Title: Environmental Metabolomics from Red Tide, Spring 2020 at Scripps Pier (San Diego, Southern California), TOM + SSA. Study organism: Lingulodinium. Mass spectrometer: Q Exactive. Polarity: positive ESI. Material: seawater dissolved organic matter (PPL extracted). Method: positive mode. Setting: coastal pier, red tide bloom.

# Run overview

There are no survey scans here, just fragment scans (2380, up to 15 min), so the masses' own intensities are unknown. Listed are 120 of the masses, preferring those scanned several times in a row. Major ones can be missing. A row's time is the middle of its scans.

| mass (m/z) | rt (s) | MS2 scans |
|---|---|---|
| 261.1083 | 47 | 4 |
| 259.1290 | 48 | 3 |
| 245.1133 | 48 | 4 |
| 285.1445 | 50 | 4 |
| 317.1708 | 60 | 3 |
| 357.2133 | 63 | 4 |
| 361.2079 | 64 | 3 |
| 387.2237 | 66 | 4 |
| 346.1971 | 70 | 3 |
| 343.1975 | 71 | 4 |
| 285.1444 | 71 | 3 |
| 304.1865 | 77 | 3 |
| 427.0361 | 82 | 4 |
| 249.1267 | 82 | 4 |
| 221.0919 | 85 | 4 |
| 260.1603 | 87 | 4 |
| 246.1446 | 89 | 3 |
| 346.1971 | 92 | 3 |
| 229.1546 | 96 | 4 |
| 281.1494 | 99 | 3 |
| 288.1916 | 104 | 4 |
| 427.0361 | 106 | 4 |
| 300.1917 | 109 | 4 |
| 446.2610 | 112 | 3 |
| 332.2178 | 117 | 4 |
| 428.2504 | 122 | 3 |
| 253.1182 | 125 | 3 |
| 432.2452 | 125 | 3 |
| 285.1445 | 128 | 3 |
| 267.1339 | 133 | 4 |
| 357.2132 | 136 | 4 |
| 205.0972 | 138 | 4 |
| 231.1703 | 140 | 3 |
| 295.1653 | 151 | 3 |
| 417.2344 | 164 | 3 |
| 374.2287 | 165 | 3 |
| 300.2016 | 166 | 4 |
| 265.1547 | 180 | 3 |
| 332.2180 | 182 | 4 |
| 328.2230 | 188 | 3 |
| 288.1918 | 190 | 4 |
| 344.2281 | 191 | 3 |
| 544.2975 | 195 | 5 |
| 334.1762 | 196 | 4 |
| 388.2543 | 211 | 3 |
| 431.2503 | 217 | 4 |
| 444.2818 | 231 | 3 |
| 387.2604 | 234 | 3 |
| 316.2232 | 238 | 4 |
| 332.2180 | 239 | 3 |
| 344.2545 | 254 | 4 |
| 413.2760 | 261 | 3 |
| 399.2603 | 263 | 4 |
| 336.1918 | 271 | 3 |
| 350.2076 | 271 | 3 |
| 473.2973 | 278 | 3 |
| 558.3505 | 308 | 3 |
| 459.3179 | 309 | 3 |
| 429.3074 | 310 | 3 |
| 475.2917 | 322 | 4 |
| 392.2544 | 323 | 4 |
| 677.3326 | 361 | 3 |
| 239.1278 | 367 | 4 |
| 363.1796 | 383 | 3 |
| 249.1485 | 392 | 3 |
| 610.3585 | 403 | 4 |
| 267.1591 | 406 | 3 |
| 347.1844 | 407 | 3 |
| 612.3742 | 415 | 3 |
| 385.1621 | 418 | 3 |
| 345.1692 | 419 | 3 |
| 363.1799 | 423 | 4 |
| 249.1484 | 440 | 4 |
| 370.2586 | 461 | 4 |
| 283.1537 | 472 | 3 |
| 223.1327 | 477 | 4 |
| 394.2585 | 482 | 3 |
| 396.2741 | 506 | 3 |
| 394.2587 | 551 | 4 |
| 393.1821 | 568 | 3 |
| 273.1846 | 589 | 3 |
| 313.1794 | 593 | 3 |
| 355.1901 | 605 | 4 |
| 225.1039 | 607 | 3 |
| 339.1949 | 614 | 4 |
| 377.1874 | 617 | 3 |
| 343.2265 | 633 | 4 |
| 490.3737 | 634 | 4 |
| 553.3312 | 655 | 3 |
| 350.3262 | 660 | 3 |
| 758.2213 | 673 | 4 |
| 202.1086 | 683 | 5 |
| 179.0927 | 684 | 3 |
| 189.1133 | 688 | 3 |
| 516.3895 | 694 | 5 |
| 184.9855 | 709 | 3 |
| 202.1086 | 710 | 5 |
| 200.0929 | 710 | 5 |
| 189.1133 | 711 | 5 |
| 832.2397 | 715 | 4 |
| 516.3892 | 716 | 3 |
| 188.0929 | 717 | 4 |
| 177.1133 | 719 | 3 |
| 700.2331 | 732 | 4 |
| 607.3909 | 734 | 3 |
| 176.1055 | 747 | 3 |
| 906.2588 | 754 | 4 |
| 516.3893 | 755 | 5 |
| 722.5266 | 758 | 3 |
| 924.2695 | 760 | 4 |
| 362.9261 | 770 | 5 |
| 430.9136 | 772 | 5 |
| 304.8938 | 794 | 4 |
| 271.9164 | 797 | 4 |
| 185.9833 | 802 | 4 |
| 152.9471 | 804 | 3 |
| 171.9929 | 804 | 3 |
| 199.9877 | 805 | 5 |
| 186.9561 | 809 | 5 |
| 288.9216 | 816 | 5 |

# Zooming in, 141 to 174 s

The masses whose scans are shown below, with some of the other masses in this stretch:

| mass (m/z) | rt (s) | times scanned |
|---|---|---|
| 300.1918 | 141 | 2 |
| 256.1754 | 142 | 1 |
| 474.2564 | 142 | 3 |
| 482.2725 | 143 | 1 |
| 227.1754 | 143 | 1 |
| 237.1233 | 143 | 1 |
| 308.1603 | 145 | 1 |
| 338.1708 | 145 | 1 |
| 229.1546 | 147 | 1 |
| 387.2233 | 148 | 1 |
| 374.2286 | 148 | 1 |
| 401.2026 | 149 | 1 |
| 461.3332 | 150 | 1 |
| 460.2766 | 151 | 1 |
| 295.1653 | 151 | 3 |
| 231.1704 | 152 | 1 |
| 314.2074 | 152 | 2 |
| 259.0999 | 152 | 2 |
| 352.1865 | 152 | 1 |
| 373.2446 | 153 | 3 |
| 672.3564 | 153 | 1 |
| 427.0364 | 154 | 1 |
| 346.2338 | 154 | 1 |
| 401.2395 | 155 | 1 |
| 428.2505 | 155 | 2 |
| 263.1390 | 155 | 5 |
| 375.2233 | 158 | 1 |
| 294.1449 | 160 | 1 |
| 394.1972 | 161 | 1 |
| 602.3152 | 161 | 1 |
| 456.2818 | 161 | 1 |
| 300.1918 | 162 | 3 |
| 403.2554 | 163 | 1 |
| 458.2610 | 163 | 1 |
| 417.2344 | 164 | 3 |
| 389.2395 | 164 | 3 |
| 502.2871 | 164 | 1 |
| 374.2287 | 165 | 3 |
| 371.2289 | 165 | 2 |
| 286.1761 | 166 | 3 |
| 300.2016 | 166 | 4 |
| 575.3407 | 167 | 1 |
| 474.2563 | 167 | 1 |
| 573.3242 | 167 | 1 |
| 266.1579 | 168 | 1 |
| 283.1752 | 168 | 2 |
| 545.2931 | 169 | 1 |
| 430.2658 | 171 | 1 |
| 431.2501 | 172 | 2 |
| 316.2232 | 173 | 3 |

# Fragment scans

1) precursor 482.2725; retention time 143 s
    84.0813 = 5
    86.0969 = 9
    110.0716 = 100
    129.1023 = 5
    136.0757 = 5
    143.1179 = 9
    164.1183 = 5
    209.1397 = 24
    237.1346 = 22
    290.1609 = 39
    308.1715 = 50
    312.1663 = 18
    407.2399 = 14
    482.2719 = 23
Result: Low-mass fragments fit 143.1179 C7H15N2O+, 136.0757 C8H10NO+, 110.0716 C5H8N3+, 86.0969 C5H12N+, 84.0813 C5H10N+.

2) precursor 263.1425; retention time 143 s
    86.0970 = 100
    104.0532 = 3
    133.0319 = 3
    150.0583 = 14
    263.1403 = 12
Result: C11H23N2O3S+; most likely C11H22N2O3S as [M+H]+. No structure assigned. (p = 0.92).
Structure candidates for C11H22N2O3S [M+H]+, most likely first: Leu-met, CSCCC(NC(=O)C(N)CC(C)C)C(=O)O, p=0.17; H-Ile-Met-OH, CCC(C)C(N)C(=O)NC(CCSC)C(=O)O, p=0.07; none of these, p=0.76
Peak formulas, by exact mass: m/z 86.0970 C5H12N+ loss of C6H11NO3S; m/z 150.0583 C5H12NO2S+ loss of C6H11NO; m/z 263.1403 precursor

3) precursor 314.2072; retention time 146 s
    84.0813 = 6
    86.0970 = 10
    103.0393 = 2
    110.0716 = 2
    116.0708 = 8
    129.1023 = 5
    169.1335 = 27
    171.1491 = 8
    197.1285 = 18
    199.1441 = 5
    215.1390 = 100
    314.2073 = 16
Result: Tentatively Val-Pro-Val, CC(C)C(N)C(=O)N1CCCC1C(=O)NC(C(=O)O)C(C)C or a related isomer (C15H27N3O4, [M+H]+). (p = 0.69).
Peak formulas, by exact mass: m/z 84.0813 C5H10N+; m/z 86.0970 C5H12N+; m/z 116.0708 C5H10NO2+ loss of C10H18N2O2; m/z 169.1335 C9H17N2O+ loss of C6H11NO3; m/z 171.1491 C9H19N2O+ loss of C6H9NO3; m/z 197.1285 C10H17N2O2+ loss of C5H11NO2; m/z 199.1441 C10H19N2O2+ loss of C5H9NO2; m/z 215.1390 C10H19N2O3+ loss of C5H9NO; m/z 314.2073 precursor

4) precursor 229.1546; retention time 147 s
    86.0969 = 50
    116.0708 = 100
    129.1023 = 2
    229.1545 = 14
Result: Tentatively H-Ile-Pro-OH, CCC(C)C(N)C(=O)N1CCCC1C(=O)O or a related isomer (C11H20N2O3, [M+H]+). (p = 0.51).
Structure candidates for C11H20N2O3 [M+H]+, most likely first: H-Ile-Pro-OH, CCC(C)C(N)C(=O)N1CCCC1C(=O)O, p=0.18; Leucylproline, CC(C)CC(N)C(=O)N1CCCC1C(=O)O, p=0.14; none of these, p=0.68
Peak formulas, by exact mass: m/z 86.0969 C5H12N+ loss of C6H9NO3; m/z 116.0708 C5H10NO2+ loss of C6H11NO; m/z 229.1545 precursor

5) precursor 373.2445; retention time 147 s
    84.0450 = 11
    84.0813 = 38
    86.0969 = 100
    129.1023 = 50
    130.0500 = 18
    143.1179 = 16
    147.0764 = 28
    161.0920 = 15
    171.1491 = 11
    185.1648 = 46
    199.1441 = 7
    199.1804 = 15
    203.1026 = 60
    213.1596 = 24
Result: C17H33N4O5+; most likely C17H32N4O5 as [M+H]+. No structure assigned. (p = 0.94).
Peak formulas, by exact mass: m/z 84.0450 C4H6NO+; m/z 84.0813 C5H10N+; m/z 86.0969 C5H12N+; m/z 130.0500 C5H8NO3+; m/z 143.1179 C7H15N2O+; m/z 147.0764 C5H11N2O3+; m/z 161.0920 C6H13N2O3+; m/z 171.1491 C9H19N2O+; m/z 185.1648 C10H21N2O+ loss of C7H12N2O4; m/z 199.1441 C10H19N2O2+ loss of C7H14N2O3; m/z 199.1804 C11H23N2O+ loss of C6H10N2O4; m/z 203.1026 C8H15N2O4+ loss of C9H18N2O; m/z 213.1596 C11H21N2O2+ loss of C6H12N2O3

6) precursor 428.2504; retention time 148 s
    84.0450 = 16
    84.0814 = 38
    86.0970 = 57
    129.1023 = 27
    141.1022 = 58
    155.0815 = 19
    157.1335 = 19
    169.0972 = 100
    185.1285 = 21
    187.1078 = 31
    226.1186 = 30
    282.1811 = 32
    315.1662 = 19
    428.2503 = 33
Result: Ion formula probably C19H34N5O6+. (p = 0.65).
Peak formulas, by exact mass: m/z 84.0450 C4H6NO+; m/z 84.0814 C5H10N+; m/z 86.0970 C5H12N+; m/z 141.1022 C7H13N2O+; m/z 155.0815 C7H11N2O2+; m/z 157.1335 C8H17N2O+; m/z 169.0972 C8H13N2O2+; m/z 185.1285 C9H17N2O2+; m/z 187.1078 C8H15N2O3+; m/z 226.1186 C10H16N3O3+; m/z 282.1811 C14H24N3O3+ loss of C5H10N2O3; m/z 315.1662 C13H23N4O5+ loss of C6H11NO; m/z 428.2503 precursor

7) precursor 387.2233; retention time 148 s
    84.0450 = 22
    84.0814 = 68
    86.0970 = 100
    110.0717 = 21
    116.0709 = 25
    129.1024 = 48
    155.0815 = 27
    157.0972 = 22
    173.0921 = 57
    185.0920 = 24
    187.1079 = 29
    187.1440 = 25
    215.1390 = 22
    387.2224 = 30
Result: Ion formula probably C17H31N4O6+. (p = 0.78).
Peak formulas, by exact mass: m/z 84.0450 C4H6NO+; m/z 84.0814 C5H10N+; m/z 86.0970 C5H12N+; m/z 110.0717 C5H8N3+; m/z 116.0709 C5H10NO2+; m/z 155.0815 C7H11N2O2+; m/z 157.0972 C7H13N2O2+; m/z 173.0921 C7H13N2O3+; m/z 185.0920 C8H13N2O3+; m/z 187.1079 C8H15N2O3+; m/z 187.1440 C9H19N2O2+; m/z 215.1390 C10H19N2O3+ loss of C7H12N2O3; m/z 387.2224 precursor

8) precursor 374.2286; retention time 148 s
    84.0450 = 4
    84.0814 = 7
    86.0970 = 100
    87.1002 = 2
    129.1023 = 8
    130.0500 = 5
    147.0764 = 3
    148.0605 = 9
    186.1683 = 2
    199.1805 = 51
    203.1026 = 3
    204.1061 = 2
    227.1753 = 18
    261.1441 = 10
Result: Tentatively Ile-Ile-Glu, CCC(C)C(N)C(=O)NC(C(=O)NC(CCC(=O)O)C(=O)O)C(C)CC or a related isomer (C17H31N3O6, [M+H]+). (p = 0.51).
Structure candidates for C17H31N3O6 [M+H]+, most likely first: Ile-Ile-Glu, CCC(C)C(N)C(=O)NC(C(=O)NC(CCC(=O)O)C(=O)O)C(C)CC, p=0.16; Leu-Leu-Glu, CC(C)CC(N)C(=O)NC(CC(C)C)C(=O)NC(CCC(=O)O)C(=O)O, p=0.10; Ile-Leu-Glu, CCC(C)C(N)C(=O)NC(CC(C)C)C(=O)NC(CCC(=O)O)C(=O)O, p=0.07; Leu-Ile-Glu, CCC(C)C(NC(=O)C(N)CC(C)C)C(=O)NC(CCC(=O)O)C(=O)O, p=0.05; none of these, p=0.62
Peak formulas, by exact mass: m/z 84.0450 C4H6NO+; m/z 84.0814 C5H10N+; m/z 86.0970 C5H12N+; m/z 130.0500 C5H8NO3+; m/z 148.0605 C5H10NO4+; m/z 199.1805 C11H23N2O+ loss of C6H9NO5; m/z 227.1753 C12H23N2O2+ loss of C5H9NO4; m/z 261.1441 C11H21N2O5+ loss of C6H11NO

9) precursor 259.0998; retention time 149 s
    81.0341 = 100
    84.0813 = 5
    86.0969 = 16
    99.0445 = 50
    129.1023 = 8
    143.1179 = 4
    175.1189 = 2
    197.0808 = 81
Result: Low-mass fragments fit 99.0445 C5H7O2+, 81.0341 C5H5O+.

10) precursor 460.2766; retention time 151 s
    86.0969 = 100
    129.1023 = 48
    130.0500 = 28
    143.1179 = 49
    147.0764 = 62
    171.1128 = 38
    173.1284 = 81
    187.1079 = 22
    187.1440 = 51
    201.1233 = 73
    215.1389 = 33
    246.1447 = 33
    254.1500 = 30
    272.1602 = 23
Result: C20H38N5O7+; most likely C20H37N5O7 as [M+H]+. No structure assigned. A better scan would help confirm this. (p = 0.91).
Peak formulas, by exact mass: m/z 86.0969 C5H12N+; m/z 130.0500 C5H8NO3+; m/z 143.1179 C7H15N2O+; m/z 147.0764 C5H11N2O3+; m/z 171.1128 C8H15N2O2+; m/z 173.1284 C8H17N2O2+; m/z 187.1079 C8H15N2O3+; m/z 187.1440 C9H19N2O2+; m/z 201.1233 C9H17N2O3+; m/z 215.1389 C10H19N2O3+; m/z 246.1447 C10H20N3O4+; m/z 254.1500 C12H20N3O3+; m/z 272.1602 C12H22N3O4+ loss of C8H16N2O3

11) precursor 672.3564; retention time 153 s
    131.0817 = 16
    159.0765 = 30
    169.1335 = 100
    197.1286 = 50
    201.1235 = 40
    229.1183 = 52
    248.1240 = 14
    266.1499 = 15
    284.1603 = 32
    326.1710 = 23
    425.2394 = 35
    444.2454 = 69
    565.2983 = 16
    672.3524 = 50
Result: Low-mass fragments fit 169.1335 C9H17N2O+, 159.0765 C6H11N2O3+, 131.0817 C5H11N2O2+.

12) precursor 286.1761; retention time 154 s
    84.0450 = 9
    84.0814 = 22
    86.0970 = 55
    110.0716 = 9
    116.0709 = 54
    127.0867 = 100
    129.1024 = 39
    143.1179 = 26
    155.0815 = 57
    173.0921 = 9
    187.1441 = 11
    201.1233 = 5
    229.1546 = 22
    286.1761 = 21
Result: C13H24N3O4+; most likely C13H23N3O4 as [M+H]+. No structure assigned. (p = 0.94).
Structure candidates for C13H23N3O4 [M+H]+, most likely first: Gly-Leu-Pro, CC(C)CC(NC(=O)CN)C(=O)N1CCCC1C(=O)O, p=0.15; Gly-Ile-Pro, CCC(C)C(NC(=O)CN)C(=O)N1CCCC1C(=O)O, p=0.05; none of these, p=0.80
Peak formulas, by exact mass: m/z 84.0450 C4H6NO+; m/z 84.0814 C5H10N+; m/z 86.0970 C5H12N+; m/z 110.0716 C5H8N3+ loss of C8H16O4; m/z 116.0709 C5H10NO2+ loss of C8H14N2O2; m/z 127.0867 C6H11N2O+ loss of C7H13NO3; m/z 143.1179 C7H15N2O+ loss of C6H9NO3; m/z 155.0815 C7H11N2O2+ loss of C6H13NO2; m/z 173.0921 C7H13N2O3+ loss of C6H11NO; m/z 187.1441 C9H19N2O2+ loss of C4H5NO2; m/z 201.1233 C9H17N2O3+ loss of C4H7NO; m/z 229.1546 C11H21N2O3+ loss of C2H3NO; m/z 286.1761 precursor

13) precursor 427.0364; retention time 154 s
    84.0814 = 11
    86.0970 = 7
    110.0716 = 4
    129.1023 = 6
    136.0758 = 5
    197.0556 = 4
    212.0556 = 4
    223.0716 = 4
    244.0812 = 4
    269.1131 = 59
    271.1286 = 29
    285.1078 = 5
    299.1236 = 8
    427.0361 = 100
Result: Low-mass fragments fit 136.0758 C8H10NO+, 110.0716 C5H8N3+, 86.0970 C5H12N+, 84.0814 C5H10N+.

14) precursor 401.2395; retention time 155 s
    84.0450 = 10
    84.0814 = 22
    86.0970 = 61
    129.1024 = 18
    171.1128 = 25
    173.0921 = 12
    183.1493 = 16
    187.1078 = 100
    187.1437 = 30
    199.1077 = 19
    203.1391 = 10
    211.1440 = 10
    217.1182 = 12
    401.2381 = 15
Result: C18H33N4O6+; most likely C18H32N4O6 as [M+H]+. No structure assigned. (p = 0.82).
Peak formulas, by exact mass: m/z 84.0450 C4H6NO+; m/z 84.0814 C5H10N+; m/z 86.0970 C5H12N+; m/z 171.1128 C8H15N2O2+; m/z 173.0921 C7H13N2O3+; m/z 183.1493 C10H19N2O+; m/z 187.1078 C8H15N2O3+; m/z 187.1437 C9H19N2O2+; m/z 199.1077 C9H15N2O3+; m/z 203.1391 C9H19N2O3+ loss of C9H14N2O3; m/z 211.1440 C11H19N2O2+ loss of C7H14N2O4; m/z 217.1182 C9H17N2O4+ loss of C9H16N2O2; m/z 401.2381 precursor

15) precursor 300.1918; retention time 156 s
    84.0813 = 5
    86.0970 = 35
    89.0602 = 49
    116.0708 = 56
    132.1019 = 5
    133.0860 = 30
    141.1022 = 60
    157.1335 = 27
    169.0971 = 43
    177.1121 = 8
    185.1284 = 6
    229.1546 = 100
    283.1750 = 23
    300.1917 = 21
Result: C14H26N3O4+; most likely C14H25N3O4 as [M+H]+. No structure assigned. (p = 1.00).
Structure candidates for C14H25N3O4 [M+H]+, most likely first: Ala-Pro-Ile, CCC(C)C(NC(=O)C1CCCN1C(=O)C(C)N)C(=O)O, p=0.16; Ala-Pro-Leu, CC(C)CC(NC(=O)C1CCCN1C(=O)C(C)N)C(=O)O, p=0.04; none of these, p=0.80
Peak formulas, by exact mass: m/z 84.0813 C5H10N+; m/z 86.0970 C5H12N+; m/z 116.0708 C5H10NO2+ loss of C9H16N2O2; m/z 132.1019 C6H14NO2+ loss of C8H12N2O2; m/z 141.1022 C7H13N2O+ loss of C7H13NO3; m/z 157.1335 C8H17N2O+ loss of C6H9NO3; m/z 169.0971 C8H13N2O2+ loss of C6H13NO2; m/z 185.1284 C9H17N2O2+ loss of C5H9NO2; m/z 229.1546 C11H21N2O3+ loss of C3H5NO; m/z 300.1917 precursor

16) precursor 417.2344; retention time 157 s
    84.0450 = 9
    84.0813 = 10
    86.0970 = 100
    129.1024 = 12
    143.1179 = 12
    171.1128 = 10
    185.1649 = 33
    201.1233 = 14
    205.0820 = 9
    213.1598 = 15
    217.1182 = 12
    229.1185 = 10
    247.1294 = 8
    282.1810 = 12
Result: C18H33N4O7+; most likely C18H32N4O7 as [M+H]+. No structure assigned. (p = 0.92).
Peak formulas, by exact mass: m/z 84.0450 C4H6NO+; m/z 84.0813 C5H10N+; m/z 86.0970 C5H12N+; m/z 143.1179 C7H15N2O+; m/z 171.1128 C8H15N2O2+; m/z 185.1649 C10H21N2O+; m/z 201.1233 C9H17N2O3+; m/z 205.0820 C7H13N2O5+; m/z 213.1598 C11H21N2O2+; m/z 217.1182 C9H17N2O4+; m/z 229.1185 C10H17N2O4+ loss of C8H16N2O3; m/z 247.1294 C10H19N2O5+ loss of C8H14N2O2; m/z 282.1810 C14H24N3O3+ loss of C4H9NO4

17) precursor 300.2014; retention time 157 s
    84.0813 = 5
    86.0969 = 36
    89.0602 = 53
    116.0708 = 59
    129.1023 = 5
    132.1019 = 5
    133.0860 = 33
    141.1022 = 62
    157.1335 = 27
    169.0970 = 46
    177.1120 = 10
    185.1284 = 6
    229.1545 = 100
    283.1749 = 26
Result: Composition C12H30NO7+; not identified further. Some main peaks are unassigned, so the spectrum may be mixed.

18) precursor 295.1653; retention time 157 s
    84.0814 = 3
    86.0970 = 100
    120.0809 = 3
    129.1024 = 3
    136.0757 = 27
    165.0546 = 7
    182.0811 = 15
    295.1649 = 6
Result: Tentatively H-Leu-Tyr-OH, CC(C)CC(N)C(=O)NC(Cc1ccc(O)cc1)C(=O)O or a related isomer (C15H22N2O4, [M+H]+). (p = 0.64). Likely class: Carboxylic acids and derivatives.
Peak formulas, by exact mass: m/z 86.0970 C5H12N+; m/z 136.0757 C8H10NO+ loss of C7H13NO3; m/z 165.0546 C9H9O3+ loss of C6H14N2O; m/z 182.0811 C9H12NO3+ loss of C6H11NO; m/z 295.1649 precursor

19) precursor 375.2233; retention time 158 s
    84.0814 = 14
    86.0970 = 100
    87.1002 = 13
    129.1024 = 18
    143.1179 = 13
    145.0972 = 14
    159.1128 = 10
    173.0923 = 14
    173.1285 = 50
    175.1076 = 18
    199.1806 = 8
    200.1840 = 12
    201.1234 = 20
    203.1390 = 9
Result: C16H31N4O6+; most likely C16H30N4O6 as [M+H]+. No structure assigned. (p = 0.99).
Peak formulas, by exact mass: m/z 84.0814 C5H10N+; m/z 86.0970 C5H12N+; m/z 143.1179 C7H15N2O+; m/z 145.0972 C6H13N2O2+; m/z 159.1128 C7H15N2O2+; m/z 173.0923 C7H13N2O3+; m/z 173.1285 C8H17N2O2+; m/z 175.1076 C7H15N2O3+; m/z 199.1806 C11H23N2O+ loss of C5H8N2O5; m/z 201.1234 C9H17N2O3+ loss of C7H14N2O3; m/z 203.1390 C9H19N2O3+ loss of C7H12N2O3

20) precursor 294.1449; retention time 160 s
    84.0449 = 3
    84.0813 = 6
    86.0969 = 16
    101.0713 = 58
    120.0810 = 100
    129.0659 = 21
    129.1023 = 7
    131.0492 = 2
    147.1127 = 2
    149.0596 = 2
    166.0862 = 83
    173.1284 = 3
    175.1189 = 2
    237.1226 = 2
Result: Likely Ala-Gly-Phe, CC(N)C(=O)NCC(=O)NC(Cc1ccccc1)C(=O)O or a close isomer (C14H19N3O4, [M+H]+). (p = 0.75). Likely class: Polypeptides.
Peak formulas, by exact mass: m/z 84.0813 C5H10N+; m/z 86.0969 C5H12N+; m/z 101.0713 C4H9N2O+ loss of C10H11NO3; m/z 129.0659 C5H9N2O2+ loss of C9H11NO2; m/z 166.0862 C9H12NO2+ loss of C5H8N2O2

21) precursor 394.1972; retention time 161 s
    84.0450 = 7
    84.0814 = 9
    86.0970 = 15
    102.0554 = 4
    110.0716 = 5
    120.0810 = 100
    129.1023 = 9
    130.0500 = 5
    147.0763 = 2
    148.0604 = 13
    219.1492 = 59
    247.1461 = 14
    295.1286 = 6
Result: Likely Val-Phe-Glu, CC(C)C(N)C(=O)NC(Cc1ccccc1)C(=O)NC(CCC(=O)O)C(=O)O or a close isomer (C19H27N3O6, [M+H]+). (p = 0.70). Likely class: Polypeptides.
Peak formulas, by exact mass: m/z 84.0450 C4H6NO+; m/z 84.0814 C5H10N+; m/z 86.0970 C5H12N+; m/z 110.0716 C5H8N3+; m/z 130.0500 C5H8NO3+; m/z 148.0604 C5H10NO4+; m/z 219.1492 C13H19N2O+ loss of C6H9NO5; m/z 295.1286 C14H19N2O5+ loss of C5H9NO

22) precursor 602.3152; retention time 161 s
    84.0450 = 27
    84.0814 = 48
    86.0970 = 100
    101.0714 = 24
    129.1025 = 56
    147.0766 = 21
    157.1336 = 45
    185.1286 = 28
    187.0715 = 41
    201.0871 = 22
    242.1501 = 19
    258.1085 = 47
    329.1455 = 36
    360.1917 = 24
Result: Low-mass fragments fit 157.1336 C8H17N2O+, 147.0766 C5H11N2O3+, 101.0714 C4H9N2O+, 86.0970 C5H12N+, 84.0814 C5H10N+, 84.0450 C4H6NO+. Formula candidates: C28H45N5NaO8+, score 0.10.

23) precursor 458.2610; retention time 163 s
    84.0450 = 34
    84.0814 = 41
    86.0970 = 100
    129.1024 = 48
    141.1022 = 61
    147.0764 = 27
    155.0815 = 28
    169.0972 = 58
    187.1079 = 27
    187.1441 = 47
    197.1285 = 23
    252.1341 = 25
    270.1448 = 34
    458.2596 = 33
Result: C20H36N5O7+; most likely C20H35N5O7 as [M+H]+. No structure assigned. (p = 0.77).
Peak formulas, by exact mass: m/z 84.0450 C4H6NO+; m/z 84.0814 C5H10N+; m/z 86.0970 C5H12N+; m/z 141.1022 C7H13N2O+; m/z 147.0764 C5H11N2O3+; m/z 155.0815 C7H11N2O2+; m/z 169.0972 C8H13N2O2+; m/z 187.1079 C8H15N2O3+; m/z 187.1441 C9H19N2O2+; m/z 197.1285 C10H17N2O2+; m/z 252.1341 C12H18N3O3+; m/z 270.1448 C12H20N3O4+ loss of C8H16N2O3; m/z 458.2596 precursor

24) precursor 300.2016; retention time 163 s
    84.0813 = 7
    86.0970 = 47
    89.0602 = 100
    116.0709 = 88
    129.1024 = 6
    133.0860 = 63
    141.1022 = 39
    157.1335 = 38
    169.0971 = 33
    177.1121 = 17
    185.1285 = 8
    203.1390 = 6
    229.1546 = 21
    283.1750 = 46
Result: Composition C12H30NO7+; not identified further. (p = 1.00).
Peak formulas, by exact mass: m/z 89.0602 C4H9O2+; m/z 133.0860 C6H13O3+; m/z 283.1750 C12H27O7+ loss of NH3

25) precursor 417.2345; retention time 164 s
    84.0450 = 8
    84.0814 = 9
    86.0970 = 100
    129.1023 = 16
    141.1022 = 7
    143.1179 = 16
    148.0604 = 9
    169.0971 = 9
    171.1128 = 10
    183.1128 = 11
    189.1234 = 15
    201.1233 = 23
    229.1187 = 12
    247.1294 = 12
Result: C18H33N4O7+; most likely C18H32N4O7 as [M+H]+. No structure assigned. (p = 0.90).
Peak formulas, by exact mass: m/z 84.0450 C4H6NO+; m/z 84.0814 C5H10N+; m/z 86.0970 C5H12N+; m/z 141.1022 C7H13N2O+; m/z 143.1179 C7H15N2O+; m/z 148.0604 C5H10NO4+; m/z 169.0971 C8H13N2O2+; m/z 171.1128 C8H15N2O2+; m/z 183.1128 C9H15N2O2+; m/z 189.1234 C8H17N2O3+; m/z 201.1233 C9H17N2O3+; m/z 229.1187 C10H17N2O4+ loss of C8H16N2O3; m/z 247.1294 C10H19N2O5+ loss of C8H14N2O2

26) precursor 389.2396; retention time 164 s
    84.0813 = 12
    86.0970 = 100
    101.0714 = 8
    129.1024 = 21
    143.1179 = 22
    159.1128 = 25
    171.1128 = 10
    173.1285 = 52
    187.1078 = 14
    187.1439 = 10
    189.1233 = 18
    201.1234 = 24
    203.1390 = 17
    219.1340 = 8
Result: C17H33N4O6+; most likely C17H32N4O6 as [M+H]+. No structure assigned. (p = 0.95).
Peak formulas, by exact mass: m/z 84.0813 C5H10N+; m/z 86.0970 C5H12N+; m/z 101.0714 C4H9N2O+; m/z 143.1179 C7H15N2O+; m/z 159.1128 C7H15N2O2+; m/z 171.1128 C8H15N2O2+; m/z 173.1285 C8H17N2O2+; m/z 187.1078 C8H15N2O3+; m/z 187.1439 C9H19N2O2+; m/z 189.1233 C8H17N2O3+; m/z 201.1234 C9H17N2O3+ loss of C8H16N2O3; m/z 203.1390 C9H19N2O3+ loss of C8H14N2O3; m/z 219.1340 C9H19N2O4+ loss of C8H14N2O2

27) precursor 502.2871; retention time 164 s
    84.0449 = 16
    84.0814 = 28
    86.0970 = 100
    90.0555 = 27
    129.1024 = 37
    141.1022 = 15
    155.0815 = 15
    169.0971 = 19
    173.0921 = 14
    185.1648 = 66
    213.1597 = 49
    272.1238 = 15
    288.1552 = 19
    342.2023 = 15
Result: C22H40N5O8+; most likely C22H39N5O8 as [M+H]+. No structure assigned. (p = 0.77).
Peak formulas, by exact mass: m/z 84.0449 C4H6NO+; m/z 84.0814 C5H10N+; m/z 86.0970 C5H12N+; m/z 90.0555 C3H8NO2+; m/z 141.1022 C7H13N2O+; m/z 155.0815 C7H11N2O2+; m/z 169.0971 C8H13N2O2+; m/z 173.0921 C7H13N2O3+; m/z 185.1648 C10H21N2O+; m/z 213.1597 C11H21N2O2+; m/z 272.1238 C11H18N3O5+; m/z 288.1552 C12H22N3O5+; m/z 342.2023 C16H28N3O5+ loss of C6H12N2O3

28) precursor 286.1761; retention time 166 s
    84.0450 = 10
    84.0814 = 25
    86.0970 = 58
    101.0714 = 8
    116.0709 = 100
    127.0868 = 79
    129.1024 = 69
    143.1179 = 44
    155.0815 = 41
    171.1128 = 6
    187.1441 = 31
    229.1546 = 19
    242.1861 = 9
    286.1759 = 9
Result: C13H24N3O4+; most likely C13H23N3O4 as [M+H]+. No structure assigned. (p = 0.95). Likely class: Carboxylic acids and derivatives.
Structure candidates for C13H23N3O4 [M+H]+, most likely first: Gly-Leu-Pro, CC(C)CC(NC(=O)CN)C(=O)N1CCCC1C(=O)O, p=0.15; Gly-Ile-Pro, CCC(C)C(NC(=O)CN)C(=O)N1CCCC1C(=O)O, p=0.05; none of these, p=0.80
Peak formulas, by exact mass: m/z 84.0450 C4H6NO+; m/z 84.0814 C5H10N+; m/z 86.0970 C5H12N+; m/z 101.0714 C4H9N2O+ loss of C9H15NO3; m/z 116.0709 C5H10NO2+ loss of C8H14N2O2; m/z 127.0868 C6H11N2O+ loss of C7H13NO3; m/z 143.1179 C7H15N2O+ loss of C6H9NO3; m/z 155.0815 C7H11N2O2+ loss of C6H13NO2; m/z 171.1128 C8H15N2O2+ loss of C5H9NO2; m/z 187.1441 C9H19N2O2+ loss of C4H5NO2; m/z 229.1546 C11H21N2O3+ loss of C2H3NO; m/z 242.1861 C12H24N3O2+ loss of CO2; m/z 286.1759 precursor

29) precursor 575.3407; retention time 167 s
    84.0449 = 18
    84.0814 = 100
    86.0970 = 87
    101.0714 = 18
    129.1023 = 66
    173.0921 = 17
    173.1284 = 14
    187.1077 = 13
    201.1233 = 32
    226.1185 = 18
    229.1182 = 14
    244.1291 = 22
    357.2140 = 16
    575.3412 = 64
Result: Low-mass fragments fit 173.1284 C8H17N2O2+, 173.0921 C7H13N2O3+, 101.0714 C4H9N2O+, 86.0970 C5H12N+, 84.0814 C5H10N+, 84.0449 C4H6NO+. Formula candidates: C25H47N6O9+, score 0.12.

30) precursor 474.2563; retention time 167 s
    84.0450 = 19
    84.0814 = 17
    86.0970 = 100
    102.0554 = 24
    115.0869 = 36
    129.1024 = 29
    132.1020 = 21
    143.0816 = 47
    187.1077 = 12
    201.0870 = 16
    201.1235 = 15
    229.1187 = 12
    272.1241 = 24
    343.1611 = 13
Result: Ion formula probably C20H36N5O8+. (p = 0.51).
Peak formulas, by exact mass: m/z 84.0450 C4H6NO+; m/z 84.0814 C5H10N+; m/z 86.0970 C5H12N+; m/z 102.0554 C4H8NO2+; m/z 115.0869 C5H11N2O+; m/z 132.1020 C6H14NO2+; m/z 143.0816 C6H11N2O2+; m/z 187.1077 C8H15N2O3+; m/z 201.0870 C8H13N2O4+; m/z 201.1235 C9H17N2O3+; m/z 229.1187 C10H17N2O4+; m/z 272.1241 C11H18N3O5+; m/z 343.1611 C14H23N4O6+ loss of C6H13NO2

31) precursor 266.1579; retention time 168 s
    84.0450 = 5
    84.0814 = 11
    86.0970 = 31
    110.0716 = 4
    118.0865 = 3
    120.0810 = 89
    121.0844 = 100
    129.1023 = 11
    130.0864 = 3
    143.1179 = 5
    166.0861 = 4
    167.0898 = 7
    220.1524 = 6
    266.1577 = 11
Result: Composition C14H21N2O3+; not identified further. (p = 0.94) Likely class: Carboxylic acids and derivatives. What was isolated is the M+1 isotope of that ion.

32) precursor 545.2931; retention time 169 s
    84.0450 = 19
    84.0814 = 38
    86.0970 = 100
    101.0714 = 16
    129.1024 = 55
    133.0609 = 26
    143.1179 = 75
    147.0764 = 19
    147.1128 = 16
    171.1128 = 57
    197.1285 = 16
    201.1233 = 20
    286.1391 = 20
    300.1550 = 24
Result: Ion formula probably C23H41N6O9+. The call may need more than this one scan. (p = 0.61).
Peak formulas, by exact mass: m/z 84.0450 C4H6NO+; m/z 84.0814 C5H10N+; m/z 86.0970 C5H12N+; m/z 101.0714 C4H9N2O+; m/z 133.0609 C4H9N2O3+; m/z 143.1179 C7H15N2O+; m/z 147.0764 C5H11N2O3+; m/z 147.1128 C6H15N2O2+; m/z 171.1128 C8H15N2O2+; m/z 197.1285 C10H17N2O2+; m/z 201.1233 C9H17N2O3+; m/z 300.1550 C13H22N3O5+

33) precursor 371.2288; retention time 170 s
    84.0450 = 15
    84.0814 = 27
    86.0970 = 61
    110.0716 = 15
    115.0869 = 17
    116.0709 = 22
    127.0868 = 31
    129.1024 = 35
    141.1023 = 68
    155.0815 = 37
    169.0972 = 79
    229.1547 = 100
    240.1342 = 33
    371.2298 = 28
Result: Elutes with scan 26, and the two masses fit one molecule, C17H32N4O6, as [M+H]+ there and [M+H-H2O]+ here. So this ion is probably C17H31N4O5+.
Peak formulas, by exact mass: m/z 84.0450 C4H6NO+; m/z 84.0814 C5H10N+; m/z 86.0970 C5H12N+; m/z 110.0716 C5H8N3+; m/z 115.0869 C5H11N2O+; m/z 116.0709 C5H10NO2+; m/z 127.0868 C6H11N2O+; m/z 141.1023 C7H13N2O+; m/z 155.0815 C7H11N2O2+; m/z 169.0972 C8H13N2O2+; m/z 229.1547 C11H21N2O3+ loss of C6H10N2O2; m/z 240.1342 C11H18N3O3+ loss of C6H13NO2; m/z 371.2298 precursor

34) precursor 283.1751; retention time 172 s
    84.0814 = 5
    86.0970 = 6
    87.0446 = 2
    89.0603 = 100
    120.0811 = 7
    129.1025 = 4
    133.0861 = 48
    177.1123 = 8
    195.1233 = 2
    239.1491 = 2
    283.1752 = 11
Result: Neutral formula C12H26O7 ([M+H]+); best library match Hexaethylene glycol, SMILES OCCOCCOCCOCCOCCOCCO.
Peak formulas, by exact mass: m/z 87.0446 C4H7O2+; m/z 89.0603 C4H9O2+ loss of C8H18O5; m/z 133.0861 C6H13O3+ loss of C6H14O4; m/z 177.1123 C8H17O4+ loss of C4H10O3; m/z 195.1233 C8H19O5+ loss of C4H8O2; m/z 239.1491 C10H23O6+ loss of C2H4O; m/z 283.1752 precursor

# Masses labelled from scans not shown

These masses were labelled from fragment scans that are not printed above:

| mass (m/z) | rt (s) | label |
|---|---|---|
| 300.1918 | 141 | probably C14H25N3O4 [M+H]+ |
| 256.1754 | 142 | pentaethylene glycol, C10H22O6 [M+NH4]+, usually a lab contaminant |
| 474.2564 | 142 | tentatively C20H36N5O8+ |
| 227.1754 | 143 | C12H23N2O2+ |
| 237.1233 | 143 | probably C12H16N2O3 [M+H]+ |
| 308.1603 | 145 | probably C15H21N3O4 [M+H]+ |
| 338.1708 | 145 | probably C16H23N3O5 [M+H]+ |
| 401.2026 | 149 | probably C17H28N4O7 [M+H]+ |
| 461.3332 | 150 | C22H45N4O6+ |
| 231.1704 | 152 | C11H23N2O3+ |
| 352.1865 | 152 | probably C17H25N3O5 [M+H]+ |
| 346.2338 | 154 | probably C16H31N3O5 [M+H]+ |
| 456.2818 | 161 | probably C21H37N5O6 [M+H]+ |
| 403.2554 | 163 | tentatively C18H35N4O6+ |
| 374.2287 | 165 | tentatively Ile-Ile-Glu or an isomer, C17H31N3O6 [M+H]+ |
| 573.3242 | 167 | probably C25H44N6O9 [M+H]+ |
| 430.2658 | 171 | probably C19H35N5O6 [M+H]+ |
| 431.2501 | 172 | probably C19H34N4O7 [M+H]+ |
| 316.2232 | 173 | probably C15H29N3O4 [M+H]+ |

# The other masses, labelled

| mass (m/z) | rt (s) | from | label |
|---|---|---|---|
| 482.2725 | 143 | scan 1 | not assigned |
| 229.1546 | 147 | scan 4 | tentatively H-Ile-Pro-OH or an isomer, C11H20N2O3 [M+H]+ |
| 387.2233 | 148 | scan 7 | tentatively C17H31N4O6+ |
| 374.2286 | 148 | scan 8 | tentatively Ile-Ile-Glu or an isomer, C17H31N3O6 [M+H]+ |
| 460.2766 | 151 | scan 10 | probably C20H37N5O7 [M+H]+ |
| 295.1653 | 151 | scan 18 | tentatively H-Leu-Tyr-OH or an isomer, C15H22N2O4 [M+H]+ |
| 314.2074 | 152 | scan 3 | tentatively Val-Pro-Val or an isomer, C15H27N3O4 [M+H]+ |
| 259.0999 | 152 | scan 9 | not assigned |
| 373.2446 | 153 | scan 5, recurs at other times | probably C17H32N4O5 [M+H]+ (perhaps background, or a peak's tail) |
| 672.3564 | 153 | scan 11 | not assigned |
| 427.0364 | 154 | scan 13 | not assigned |
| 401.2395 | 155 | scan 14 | probably C18H32N4O6 [M+H]+ |
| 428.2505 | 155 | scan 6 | tentatively C19H34N5O6+ |
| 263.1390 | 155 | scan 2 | probably C11H22N2O3S [M+H]+ |
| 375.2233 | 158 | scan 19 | probably C16H30N4O6 [M+H]+ |
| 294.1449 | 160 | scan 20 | likely Ala-Gly-Phe or an isomer, C14H19N3O4 [M+H]+ |
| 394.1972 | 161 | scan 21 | likely Val-Phe-Glu or an isomer, C19H27N3O6 [M+H]+ |
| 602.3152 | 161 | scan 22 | not assigned |
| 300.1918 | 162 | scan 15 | probably C14H25N3O4 [M+H]+ |
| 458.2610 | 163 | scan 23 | probably C20H35N5O7 [M+H]+ |
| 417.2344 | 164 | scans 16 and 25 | probably C18H32N4O7 [M+H]+ |
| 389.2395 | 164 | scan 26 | probably C17H32N4O6 [M+H]+ |
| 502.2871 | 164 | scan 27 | probably C22H39N5O8 [M+H]+ |
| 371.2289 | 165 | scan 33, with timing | probably [M+H-H2O]+ of the molecule that gives 389.2395 (C17H32N4O6) |
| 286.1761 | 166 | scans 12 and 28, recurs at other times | probably C13H23N3O4 [M+H]+ (perhaps background, or a peak's tail) |
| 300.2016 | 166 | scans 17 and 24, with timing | probably [M+NH4]+ of the molecule that gives 283.1752 (putatively Hexaethylene glycol), usually a lab contaminant |
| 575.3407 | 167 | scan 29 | not assigned |
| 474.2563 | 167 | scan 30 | tentatively C20H36N5O8+ |
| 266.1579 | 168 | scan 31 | perhaps an isotope peak of C14H21N2O3+ |
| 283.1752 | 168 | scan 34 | putatively Hexaethylene glycol, C12H26O7 [M+H]+, usually a lab contaminant |
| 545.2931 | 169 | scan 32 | tentatively C23H41N6O9+ |

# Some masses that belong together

- At 164 s, 2 masses probably come from one molecule, C17H32N4O6: 389.2395 [M+H]+ and 371.2289 [M+H-H2O]+.
- At 168 s, 2 masses probably come from one molecule, putatively Hexaethylene glycol (C12H26O7), usually a lab contaminant: 283.1752 [M+H]+ and 300.2016 [M+NH4]+.